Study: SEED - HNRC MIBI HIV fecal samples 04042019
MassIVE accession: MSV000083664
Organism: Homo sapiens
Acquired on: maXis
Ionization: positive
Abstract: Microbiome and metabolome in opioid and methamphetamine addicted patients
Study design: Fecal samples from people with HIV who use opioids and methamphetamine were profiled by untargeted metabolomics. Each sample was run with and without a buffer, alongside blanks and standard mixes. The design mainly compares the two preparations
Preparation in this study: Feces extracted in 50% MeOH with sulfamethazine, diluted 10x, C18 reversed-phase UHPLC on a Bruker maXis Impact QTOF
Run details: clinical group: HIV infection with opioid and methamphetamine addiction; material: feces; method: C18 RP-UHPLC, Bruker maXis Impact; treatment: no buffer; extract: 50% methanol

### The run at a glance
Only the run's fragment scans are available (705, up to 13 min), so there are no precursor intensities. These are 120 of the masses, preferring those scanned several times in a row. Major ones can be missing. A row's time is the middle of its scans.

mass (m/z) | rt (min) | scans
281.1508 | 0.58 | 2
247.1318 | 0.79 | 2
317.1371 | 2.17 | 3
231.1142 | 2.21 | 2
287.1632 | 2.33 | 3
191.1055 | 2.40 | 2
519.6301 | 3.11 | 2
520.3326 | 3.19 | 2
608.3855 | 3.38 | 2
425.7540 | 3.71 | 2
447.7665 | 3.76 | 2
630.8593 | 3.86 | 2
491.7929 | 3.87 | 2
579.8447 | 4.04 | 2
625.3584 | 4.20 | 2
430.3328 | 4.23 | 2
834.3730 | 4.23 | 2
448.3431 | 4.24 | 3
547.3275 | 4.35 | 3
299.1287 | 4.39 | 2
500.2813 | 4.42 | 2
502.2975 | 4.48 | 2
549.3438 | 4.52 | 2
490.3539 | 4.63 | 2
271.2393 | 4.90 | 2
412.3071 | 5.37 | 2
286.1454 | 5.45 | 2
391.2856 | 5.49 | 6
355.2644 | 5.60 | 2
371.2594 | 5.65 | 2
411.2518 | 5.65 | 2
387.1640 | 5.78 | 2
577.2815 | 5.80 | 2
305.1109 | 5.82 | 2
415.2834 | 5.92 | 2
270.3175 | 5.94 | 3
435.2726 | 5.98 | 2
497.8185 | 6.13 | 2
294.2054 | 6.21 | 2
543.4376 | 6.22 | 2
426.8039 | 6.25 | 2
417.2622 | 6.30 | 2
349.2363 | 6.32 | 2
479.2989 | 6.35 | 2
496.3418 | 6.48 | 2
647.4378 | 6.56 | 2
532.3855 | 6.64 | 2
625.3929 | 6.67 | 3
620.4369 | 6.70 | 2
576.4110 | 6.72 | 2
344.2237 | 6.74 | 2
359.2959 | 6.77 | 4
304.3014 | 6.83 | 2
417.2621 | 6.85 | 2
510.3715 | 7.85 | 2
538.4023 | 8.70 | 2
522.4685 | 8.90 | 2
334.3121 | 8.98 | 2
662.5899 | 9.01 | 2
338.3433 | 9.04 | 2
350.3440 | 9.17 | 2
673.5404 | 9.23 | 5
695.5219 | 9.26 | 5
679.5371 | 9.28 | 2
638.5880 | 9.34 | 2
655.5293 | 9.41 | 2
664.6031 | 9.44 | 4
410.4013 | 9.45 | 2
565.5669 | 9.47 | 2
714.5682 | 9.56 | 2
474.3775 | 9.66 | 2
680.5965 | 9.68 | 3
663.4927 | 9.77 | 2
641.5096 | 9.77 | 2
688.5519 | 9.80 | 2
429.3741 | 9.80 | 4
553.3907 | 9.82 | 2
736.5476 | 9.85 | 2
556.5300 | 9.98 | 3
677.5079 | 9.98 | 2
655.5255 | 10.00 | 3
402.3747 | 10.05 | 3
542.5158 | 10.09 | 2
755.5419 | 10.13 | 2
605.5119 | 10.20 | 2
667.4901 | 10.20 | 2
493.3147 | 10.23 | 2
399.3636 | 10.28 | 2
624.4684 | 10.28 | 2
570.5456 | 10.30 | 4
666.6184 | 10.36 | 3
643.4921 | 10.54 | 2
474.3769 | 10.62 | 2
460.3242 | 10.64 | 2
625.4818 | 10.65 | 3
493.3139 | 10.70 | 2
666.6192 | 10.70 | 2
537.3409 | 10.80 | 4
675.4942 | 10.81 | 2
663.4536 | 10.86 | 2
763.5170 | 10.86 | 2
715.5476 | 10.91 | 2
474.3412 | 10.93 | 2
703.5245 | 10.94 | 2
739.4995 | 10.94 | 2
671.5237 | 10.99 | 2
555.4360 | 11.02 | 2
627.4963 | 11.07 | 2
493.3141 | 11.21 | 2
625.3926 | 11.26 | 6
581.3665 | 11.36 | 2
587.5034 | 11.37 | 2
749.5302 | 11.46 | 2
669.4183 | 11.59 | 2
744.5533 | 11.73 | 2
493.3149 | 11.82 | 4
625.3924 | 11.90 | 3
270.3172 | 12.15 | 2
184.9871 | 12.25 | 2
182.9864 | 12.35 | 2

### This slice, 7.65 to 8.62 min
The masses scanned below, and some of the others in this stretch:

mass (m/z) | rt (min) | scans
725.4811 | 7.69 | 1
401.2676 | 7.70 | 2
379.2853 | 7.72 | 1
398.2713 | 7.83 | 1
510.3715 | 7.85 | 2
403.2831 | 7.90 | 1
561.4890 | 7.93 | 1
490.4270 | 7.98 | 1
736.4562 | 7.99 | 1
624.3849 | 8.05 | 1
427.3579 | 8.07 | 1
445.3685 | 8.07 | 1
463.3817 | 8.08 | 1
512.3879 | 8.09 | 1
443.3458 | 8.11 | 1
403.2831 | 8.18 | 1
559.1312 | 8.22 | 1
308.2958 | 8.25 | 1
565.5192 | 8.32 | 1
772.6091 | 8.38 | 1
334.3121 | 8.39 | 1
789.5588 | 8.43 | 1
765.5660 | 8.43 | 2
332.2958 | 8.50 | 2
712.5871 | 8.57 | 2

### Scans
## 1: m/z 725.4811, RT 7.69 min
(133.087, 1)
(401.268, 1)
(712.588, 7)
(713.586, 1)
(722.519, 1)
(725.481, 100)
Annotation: Tentative composition C38H70NaO11+. This ion alone may not settle the call.

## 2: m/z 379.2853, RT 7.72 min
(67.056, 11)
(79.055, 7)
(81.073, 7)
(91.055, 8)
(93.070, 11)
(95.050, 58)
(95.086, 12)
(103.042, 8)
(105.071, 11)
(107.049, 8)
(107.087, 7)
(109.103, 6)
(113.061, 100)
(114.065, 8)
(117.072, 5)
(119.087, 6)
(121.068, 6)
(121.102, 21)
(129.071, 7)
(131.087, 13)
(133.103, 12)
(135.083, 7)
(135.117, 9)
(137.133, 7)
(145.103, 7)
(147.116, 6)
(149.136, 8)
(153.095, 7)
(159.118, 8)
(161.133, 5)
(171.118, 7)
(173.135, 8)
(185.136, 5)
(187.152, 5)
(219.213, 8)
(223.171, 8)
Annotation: Likely formula C23H38O4 ([M+H]+, ion C23H39O4+). Confidence 0.71.
Assigned peaks:
  223.171: C14H23O2+
  219.213: C16H27+
  173.135: C13H17+
  171.118: C13H15+
  159.118: C12H15+
  145.103: C11H13+
  137.133: C10H17+
  135.117: C10H15+
  135.083: C9H11O+
  133.103: C10H13+
  131.087: C10H11+
  129.071: C10H9+
  121.102: C9H13+
  119.087: C9H11+
  113.061: C6H9O2+
  109.103: C8H13+
  107.087: C8H11+
  107.049: C7H7O+
  105.071: C8H9+
  95.086: C7H11+
  95.050: C6H7O+
  93.070: C7H9+
  91.055: C7H7+
  79.055: C6H7+
  67.056: C5H7+
Structure candidates for C23H38O4 [M+H]+, most likely first:
  Persenone A, CCCCCC=CCC=CCCCCCC=CC(=O)CC(O)COC(C)=O, p=49%
  other, p=51%

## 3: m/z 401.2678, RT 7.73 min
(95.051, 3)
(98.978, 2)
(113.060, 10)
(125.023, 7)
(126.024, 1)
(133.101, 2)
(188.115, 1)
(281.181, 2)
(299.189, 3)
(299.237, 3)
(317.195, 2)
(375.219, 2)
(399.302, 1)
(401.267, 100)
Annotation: Appears at about the same time as scan 2, and together they fit one molecule, C23H38O4, as [M+H]+ there and [M+Na]+ here. So this ion is probably C23H38NaO4+.
Assigned peaks:
  401.267: C23H38NaO4+ (precursor)
  299.237: C19H32NaO+
  125.023: C4H6NaO3+
  113.060: C6H9O2+
  95.051: C6H7O+

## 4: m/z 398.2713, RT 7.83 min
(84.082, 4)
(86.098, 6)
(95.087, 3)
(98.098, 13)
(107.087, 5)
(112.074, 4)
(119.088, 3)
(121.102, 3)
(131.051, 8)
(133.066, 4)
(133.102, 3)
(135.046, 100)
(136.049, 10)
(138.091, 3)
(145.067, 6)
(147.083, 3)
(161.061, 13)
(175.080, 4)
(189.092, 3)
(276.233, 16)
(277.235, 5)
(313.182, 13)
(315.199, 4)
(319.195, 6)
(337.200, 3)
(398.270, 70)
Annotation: Tentatively O=C(C=CCCCCCCCCC=Cc1ccc2c(c1)OCO2)N1CCCCC1 or a related isomer (C25H35NO3, [M+H]+). Confidence 0.55.
Assigned peaks:
  398.270: C25H36NO3+ (precursor)
  315.199: C20H27O3+ (loss of C5H9N)
  313.182: C20H25O3+ (loss of C5H11N)
  276.233: C18H30NO+
  161.061: C10H9O2+
  145.067: C10H9O+
  135.046: C8H7O2+
  131.051: C9H7O+
  107.087: C8H11+
  98.098: C6H12N+
  86.098: C5H12N+
  84.082: C5H10N+

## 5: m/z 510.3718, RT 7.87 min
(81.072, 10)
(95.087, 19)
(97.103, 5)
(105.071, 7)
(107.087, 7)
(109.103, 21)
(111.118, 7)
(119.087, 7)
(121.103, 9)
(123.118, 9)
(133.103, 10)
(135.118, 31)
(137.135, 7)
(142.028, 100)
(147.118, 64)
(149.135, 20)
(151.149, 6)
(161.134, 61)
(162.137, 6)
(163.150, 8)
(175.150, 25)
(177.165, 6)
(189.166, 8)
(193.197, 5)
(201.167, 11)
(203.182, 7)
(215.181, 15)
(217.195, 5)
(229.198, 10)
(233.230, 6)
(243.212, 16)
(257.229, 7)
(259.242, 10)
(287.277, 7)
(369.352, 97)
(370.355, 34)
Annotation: [M+H]+ of C29H52NO4P; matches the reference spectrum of CC(C)CCCC(C)C1CCC2C3CC=C4CC(OP(=O)(O)OCCN)CCC4(C)C3CCC12C.
Assigned peaks:
  369.352: C27H45+ (*C1CCC2(C)C(=CCC3C2CCC2(C)C(C(C)CCCC(C)C)CCC32)C1)
  287.277: C21H35+
  259.242: C19H31+
  257.229: C19H29+
  243.212: C18H27+
  233.230: C17H29+
  229.198: C17H25+
  215.181: C16H23+
  203.182: C15H23+
  201.167: C15H21+
  189.166: C14H21+
  175.150: C13H19+
  163.150: C12H19+
  161.134: C12H17+
  151.149: C11H19+
  149.135: C11H17+
  147.118: C11H15+
  142.028: C2H9NO4P+
  135.118: C10H15+
  133.103: C10H13+
  123.118: C9H15+
  121.103: C9H13+
  119.087: C9H11+
  111.118: C8H15+
  109.103: C8H13+
  107.087: C8H11+
  105.071: C8H9+
  97.103: C7H13+
  95.087: C7H11+
  81.072: C6H9+

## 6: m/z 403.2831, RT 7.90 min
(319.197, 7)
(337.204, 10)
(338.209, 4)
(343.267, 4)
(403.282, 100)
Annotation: Tentative composition C23H40NaO4+. This scan alone may not settle the call.

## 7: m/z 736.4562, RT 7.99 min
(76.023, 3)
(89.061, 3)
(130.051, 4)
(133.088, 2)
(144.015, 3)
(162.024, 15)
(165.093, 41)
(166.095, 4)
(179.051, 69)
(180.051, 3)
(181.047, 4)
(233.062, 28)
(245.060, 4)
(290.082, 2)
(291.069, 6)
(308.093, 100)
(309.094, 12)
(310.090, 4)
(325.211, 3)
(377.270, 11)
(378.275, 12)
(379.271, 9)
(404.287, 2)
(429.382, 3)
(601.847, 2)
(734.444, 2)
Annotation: Likely formula C39H65N3O8S ([M+H]+, ion C39H66N3O8S+). Confidence 0.89.
Assigned peaks:
  165.093: C10H13O2+
  162.024: C5H8NO3S+

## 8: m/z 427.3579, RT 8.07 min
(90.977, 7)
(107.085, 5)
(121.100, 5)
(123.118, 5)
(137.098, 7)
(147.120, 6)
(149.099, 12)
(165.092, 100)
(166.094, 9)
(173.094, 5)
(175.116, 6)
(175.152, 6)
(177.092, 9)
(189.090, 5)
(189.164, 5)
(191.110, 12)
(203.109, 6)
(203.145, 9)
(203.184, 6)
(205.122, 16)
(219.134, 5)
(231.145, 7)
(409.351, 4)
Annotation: Likely formula C29H46O2 ([M+H]+, ion C29H47O2+). This scan alone may not settle the call. Confidence 0.70.
Assigned peaks:
  409.351: C29H45O+ (loss of H2O)
  203.145: C14H19O+
  203.109: C13H15O2+
  191.110: C12H15O2+
  177.092: C11H13O2+
  165.092: C10H13O2+
  137.098: C9H13O+
  123.118: C9H15+
  107.085: C8H11+

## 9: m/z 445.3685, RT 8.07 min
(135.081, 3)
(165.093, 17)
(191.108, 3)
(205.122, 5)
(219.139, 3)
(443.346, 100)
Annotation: Likely formula C29H48O3 ([M+H]+, ion C29H49O3+). Much of the strong signal is not assigned to this ion.

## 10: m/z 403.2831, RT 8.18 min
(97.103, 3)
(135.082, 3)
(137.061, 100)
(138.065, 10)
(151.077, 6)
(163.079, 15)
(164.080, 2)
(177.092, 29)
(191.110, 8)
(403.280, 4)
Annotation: Candidate ion formulas, none certain: C20H39N2O6+ 0.26.

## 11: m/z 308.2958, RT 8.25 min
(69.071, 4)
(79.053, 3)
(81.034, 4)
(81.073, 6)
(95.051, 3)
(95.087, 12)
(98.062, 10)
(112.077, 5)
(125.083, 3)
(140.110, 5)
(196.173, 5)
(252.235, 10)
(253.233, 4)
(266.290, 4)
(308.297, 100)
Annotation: Probably FA 16:2 amide of isobutylamine, C20H37NO, as [M+H]+. Confidence 0.74.
Assigned peaks:
  308.297: C20H38NO+ (precursor)
  252.235: C16H30NO+ (loss of C4H8)
  196.173: C12H22NO+
  112.077: C6H10NO+
  98.062: C5H8NO+
  95.087: C7H11+
  95.051: C6H7O+
  81.034: C5H5O+
  69.071: C5H9+

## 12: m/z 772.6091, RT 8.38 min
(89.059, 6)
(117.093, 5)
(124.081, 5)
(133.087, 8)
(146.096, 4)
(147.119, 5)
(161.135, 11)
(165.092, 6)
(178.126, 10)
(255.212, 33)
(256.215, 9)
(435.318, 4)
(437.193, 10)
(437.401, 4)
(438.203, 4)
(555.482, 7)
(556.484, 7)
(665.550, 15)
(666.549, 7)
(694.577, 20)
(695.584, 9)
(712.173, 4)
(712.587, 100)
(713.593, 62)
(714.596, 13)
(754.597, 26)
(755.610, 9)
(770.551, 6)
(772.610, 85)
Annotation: Losses from the precursor: C2H4O2 to 712.587. By mass alone: 161.135 C12H17+, 117.093 C6H13O2+.

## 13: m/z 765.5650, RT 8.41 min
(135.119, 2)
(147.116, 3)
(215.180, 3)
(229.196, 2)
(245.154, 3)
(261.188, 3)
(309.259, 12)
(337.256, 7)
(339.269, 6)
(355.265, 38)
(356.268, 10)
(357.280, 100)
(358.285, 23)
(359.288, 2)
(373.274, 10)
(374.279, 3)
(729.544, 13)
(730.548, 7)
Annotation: Likely formula C48H76O7 ([M+H]+, ion C48H77O7+). Confidence 0.78.
Assigned peaks:
  373.274: C24H37O3+
  357.280: C24H37O2+
  355.265: C24H35O2+
  339.269: C24H35O+
  337.256: C24H33O+
  309.259: C23H33+
Structure candidates for C48H76O7 [M+H]+, most likely first:
  CC(CCC(=O)OC1CCC2(C)C(CCC3C2CC(O)C2(C)C(C(C)CCC(=O)O)CCC32)C1)C1CCC2C3CCC4CC(O)CCC4(C)C3CC(=O)C12C, p=15%
  CC(CCC(=O)OC1CCC2(C)C(C1)CC(O)C1C2CCC2(C)C(C(C)CCC(=O)O)CCC12)C1CCC2C3C(=O)CC4CC(O)CCC4(C)C3CCC12C, p=8%
  other, p=77%

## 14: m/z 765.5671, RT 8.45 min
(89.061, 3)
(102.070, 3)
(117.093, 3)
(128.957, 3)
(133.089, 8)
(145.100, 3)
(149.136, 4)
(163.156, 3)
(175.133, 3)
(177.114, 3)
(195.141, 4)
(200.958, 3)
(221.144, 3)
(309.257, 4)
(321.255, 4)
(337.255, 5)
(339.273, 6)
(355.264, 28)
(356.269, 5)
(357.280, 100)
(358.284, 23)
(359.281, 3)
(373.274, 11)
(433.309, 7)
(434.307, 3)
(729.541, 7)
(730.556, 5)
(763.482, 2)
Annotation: Likely formula C48H76O7 ([M+H]+, ion C48H77O7+). Confidence 0.77.
Assigned peaks:
  373.274: C24H37O3+
  357.280: C24H37O2+
  355.264: C24H35O2+
  339.273: C24H35O+
  337.255: C24H33O+
Structure candidates for C48H76O7 [M+H]+, most likely first:
  CC(CCC(=O)OC1CCC2(C)C(CCC3C2CC(O)C2(C)C(C(C)CCC(=O)O)CCC32)C1)C1CCC2C3CCC4CC(O)CCC4(C)C3CC(=O)C12C, p=19%
  CC(CCC(=O)OC1CCC2(C)C(C1)CC(O)C1C2CCC2(C)C(C(C)CCC(=O)O)CCC12)C1CCC2C3C(=O)CC4CC(O)CCC4(C)C3CCC12C, p=16%
  CC(CCC(=O)O)C1CCC2C3C(O)CC4CC(OC(=O)CCC(C)C5CCC6C7CCC8CC(O)CCC8(C)C7CC(=O)C56C)CCC4(C)C3CCC12C (in silico), p=3%
  other, p=62%

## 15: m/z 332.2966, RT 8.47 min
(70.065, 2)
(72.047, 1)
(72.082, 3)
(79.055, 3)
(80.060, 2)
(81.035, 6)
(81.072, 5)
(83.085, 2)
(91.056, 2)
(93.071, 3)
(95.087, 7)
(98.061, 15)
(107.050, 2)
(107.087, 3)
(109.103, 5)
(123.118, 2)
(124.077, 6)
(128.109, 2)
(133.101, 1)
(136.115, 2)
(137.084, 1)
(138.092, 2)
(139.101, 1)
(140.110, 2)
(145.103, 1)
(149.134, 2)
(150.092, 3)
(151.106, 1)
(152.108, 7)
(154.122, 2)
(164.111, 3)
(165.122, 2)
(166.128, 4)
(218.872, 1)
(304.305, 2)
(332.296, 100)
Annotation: Tentative composition C22H38NO+. Confidence 0.78.
Assigned peaks:
  332.296: C22H38NO+ (precursor)
  304.305: C21H38N+ (loss of CO)
  152.108: C9H14NO+
  150.092: C9H12NO+
  149.134: C11H17+
  145.103: C11H13+
  138.092: C8H12NO+
  136.115: C9H14N+
  133.101: C10H13+
  128.109: C7H14NO+
  124.077: C7H10NO+
  123.118: C9H15+
  109.103: C8H13+
  107.087: C8H11+
  107.050: C7H7O+
  98.061: C5H8NO+
  95.087: C7H11+
  93.071: C7H9+
  91.056: C7H7+
  81.072: C6H9+
  81.035: C5H5O+
  79.055: C6H7+
  72.082: C4H10N+
  70.065: C4H8N+

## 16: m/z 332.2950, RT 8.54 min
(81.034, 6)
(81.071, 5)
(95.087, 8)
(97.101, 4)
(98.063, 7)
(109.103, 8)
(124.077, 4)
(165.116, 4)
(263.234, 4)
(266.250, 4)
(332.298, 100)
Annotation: A weak lead: FA 18:3 amide of pyrrolidine, C22H37NO, [M+H]+. This scan alone may not settle the call. Confidence 0.51.
Assigned peaks:
  332.298: C22H38NO+ (precursor)
  266.250: C17H32NO+ (loss of C5H6)
  124.077: C7H10NO+
  109.103: C8H13+
  95.087: C7H11+
  81.071: C6H9+
  81.034: C5H5O+

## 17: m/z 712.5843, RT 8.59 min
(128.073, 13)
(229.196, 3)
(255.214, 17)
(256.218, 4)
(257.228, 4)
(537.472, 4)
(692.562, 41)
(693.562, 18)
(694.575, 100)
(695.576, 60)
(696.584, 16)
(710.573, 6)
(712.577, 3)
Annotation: Tentative composition C46H79ClNO2+. Confidence 0.56.
Assigned peaks:
  694.575: C46H77ClNO+ (loss of H2O)
  537.472: C37H61O2+
  257.228: C19H29+
  255.214: C19H27+

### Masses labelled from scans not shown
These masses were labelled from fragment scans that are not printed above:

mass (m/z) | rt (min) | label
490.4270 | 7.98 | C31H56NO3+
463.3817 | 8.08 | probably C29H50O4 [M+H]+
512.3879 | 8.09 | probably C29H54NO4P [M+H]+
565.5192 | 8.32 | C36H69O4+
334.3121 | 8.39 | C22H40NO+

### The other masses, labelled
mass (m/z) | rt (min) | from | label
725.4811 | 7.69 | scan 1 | tentatively C38H70NaO11+
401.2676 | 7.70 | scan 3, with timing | probably [M+Na]+ of the molecule that gives 379.2853 (C23H38O4)
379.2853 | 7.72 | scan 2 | probably C23H38O4 [M+H]+
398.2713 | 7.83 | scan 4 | tentatively O=C(C=CCCCCCCCCC=Cc1ccc2c(c1)OCO2)N1CCCCC1 or an isomer, C25H35NO3 [M+H]+
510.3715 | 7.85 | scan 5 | putatively CC(C)CCCC(C)C1CCC2C3CC=C4CC(OP(=O)(O)OCCN)CCC4(C)C3CCC12C, C29H52NO4P [M+H]+
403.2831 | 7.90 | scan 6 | tentatively C23H40NaO4+
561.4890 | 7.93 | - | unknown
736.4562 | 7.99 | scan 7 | probably C39H65N3O8S [M+H]+
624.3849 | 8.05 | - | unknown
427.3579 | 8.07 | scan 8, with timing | probably [M+H-2H2O]+ of the molecule that gives 463.3817 (C29H50O4)
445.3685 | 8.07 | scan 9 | probably C29H48O3 [M+H]+ (the spectrum may be mixed)
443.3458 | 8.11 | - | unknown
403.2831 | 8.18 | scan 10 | unknown
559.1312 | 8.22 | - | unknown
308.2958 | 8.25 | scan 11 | likely FA 16:2 amide of isobutylamine, C20H37NO [M+H]+
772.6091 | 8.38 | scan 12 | unknown
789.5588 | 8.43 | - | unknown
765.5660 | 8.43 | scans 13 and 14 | probably C48H76O7 [M+H]+
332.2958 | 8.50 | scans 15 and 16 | tentatively FA 18:3 amide of pyrrolidine, C22H37NO [M+H]+
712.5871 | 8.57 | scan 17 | tentatively C46H79ClNO2+

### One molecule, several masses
- At 7.72 min, 2 masses probably come from one molecule, C23H38O4: 379.2853 [M+H]+ and 401.2676 [M+Na]+.
- At 8.08 min, 2 masses probably come from one molecule, C29H50O4: 463.3817 [M+H]+ and 427.3579 [M+H-2H2O]+.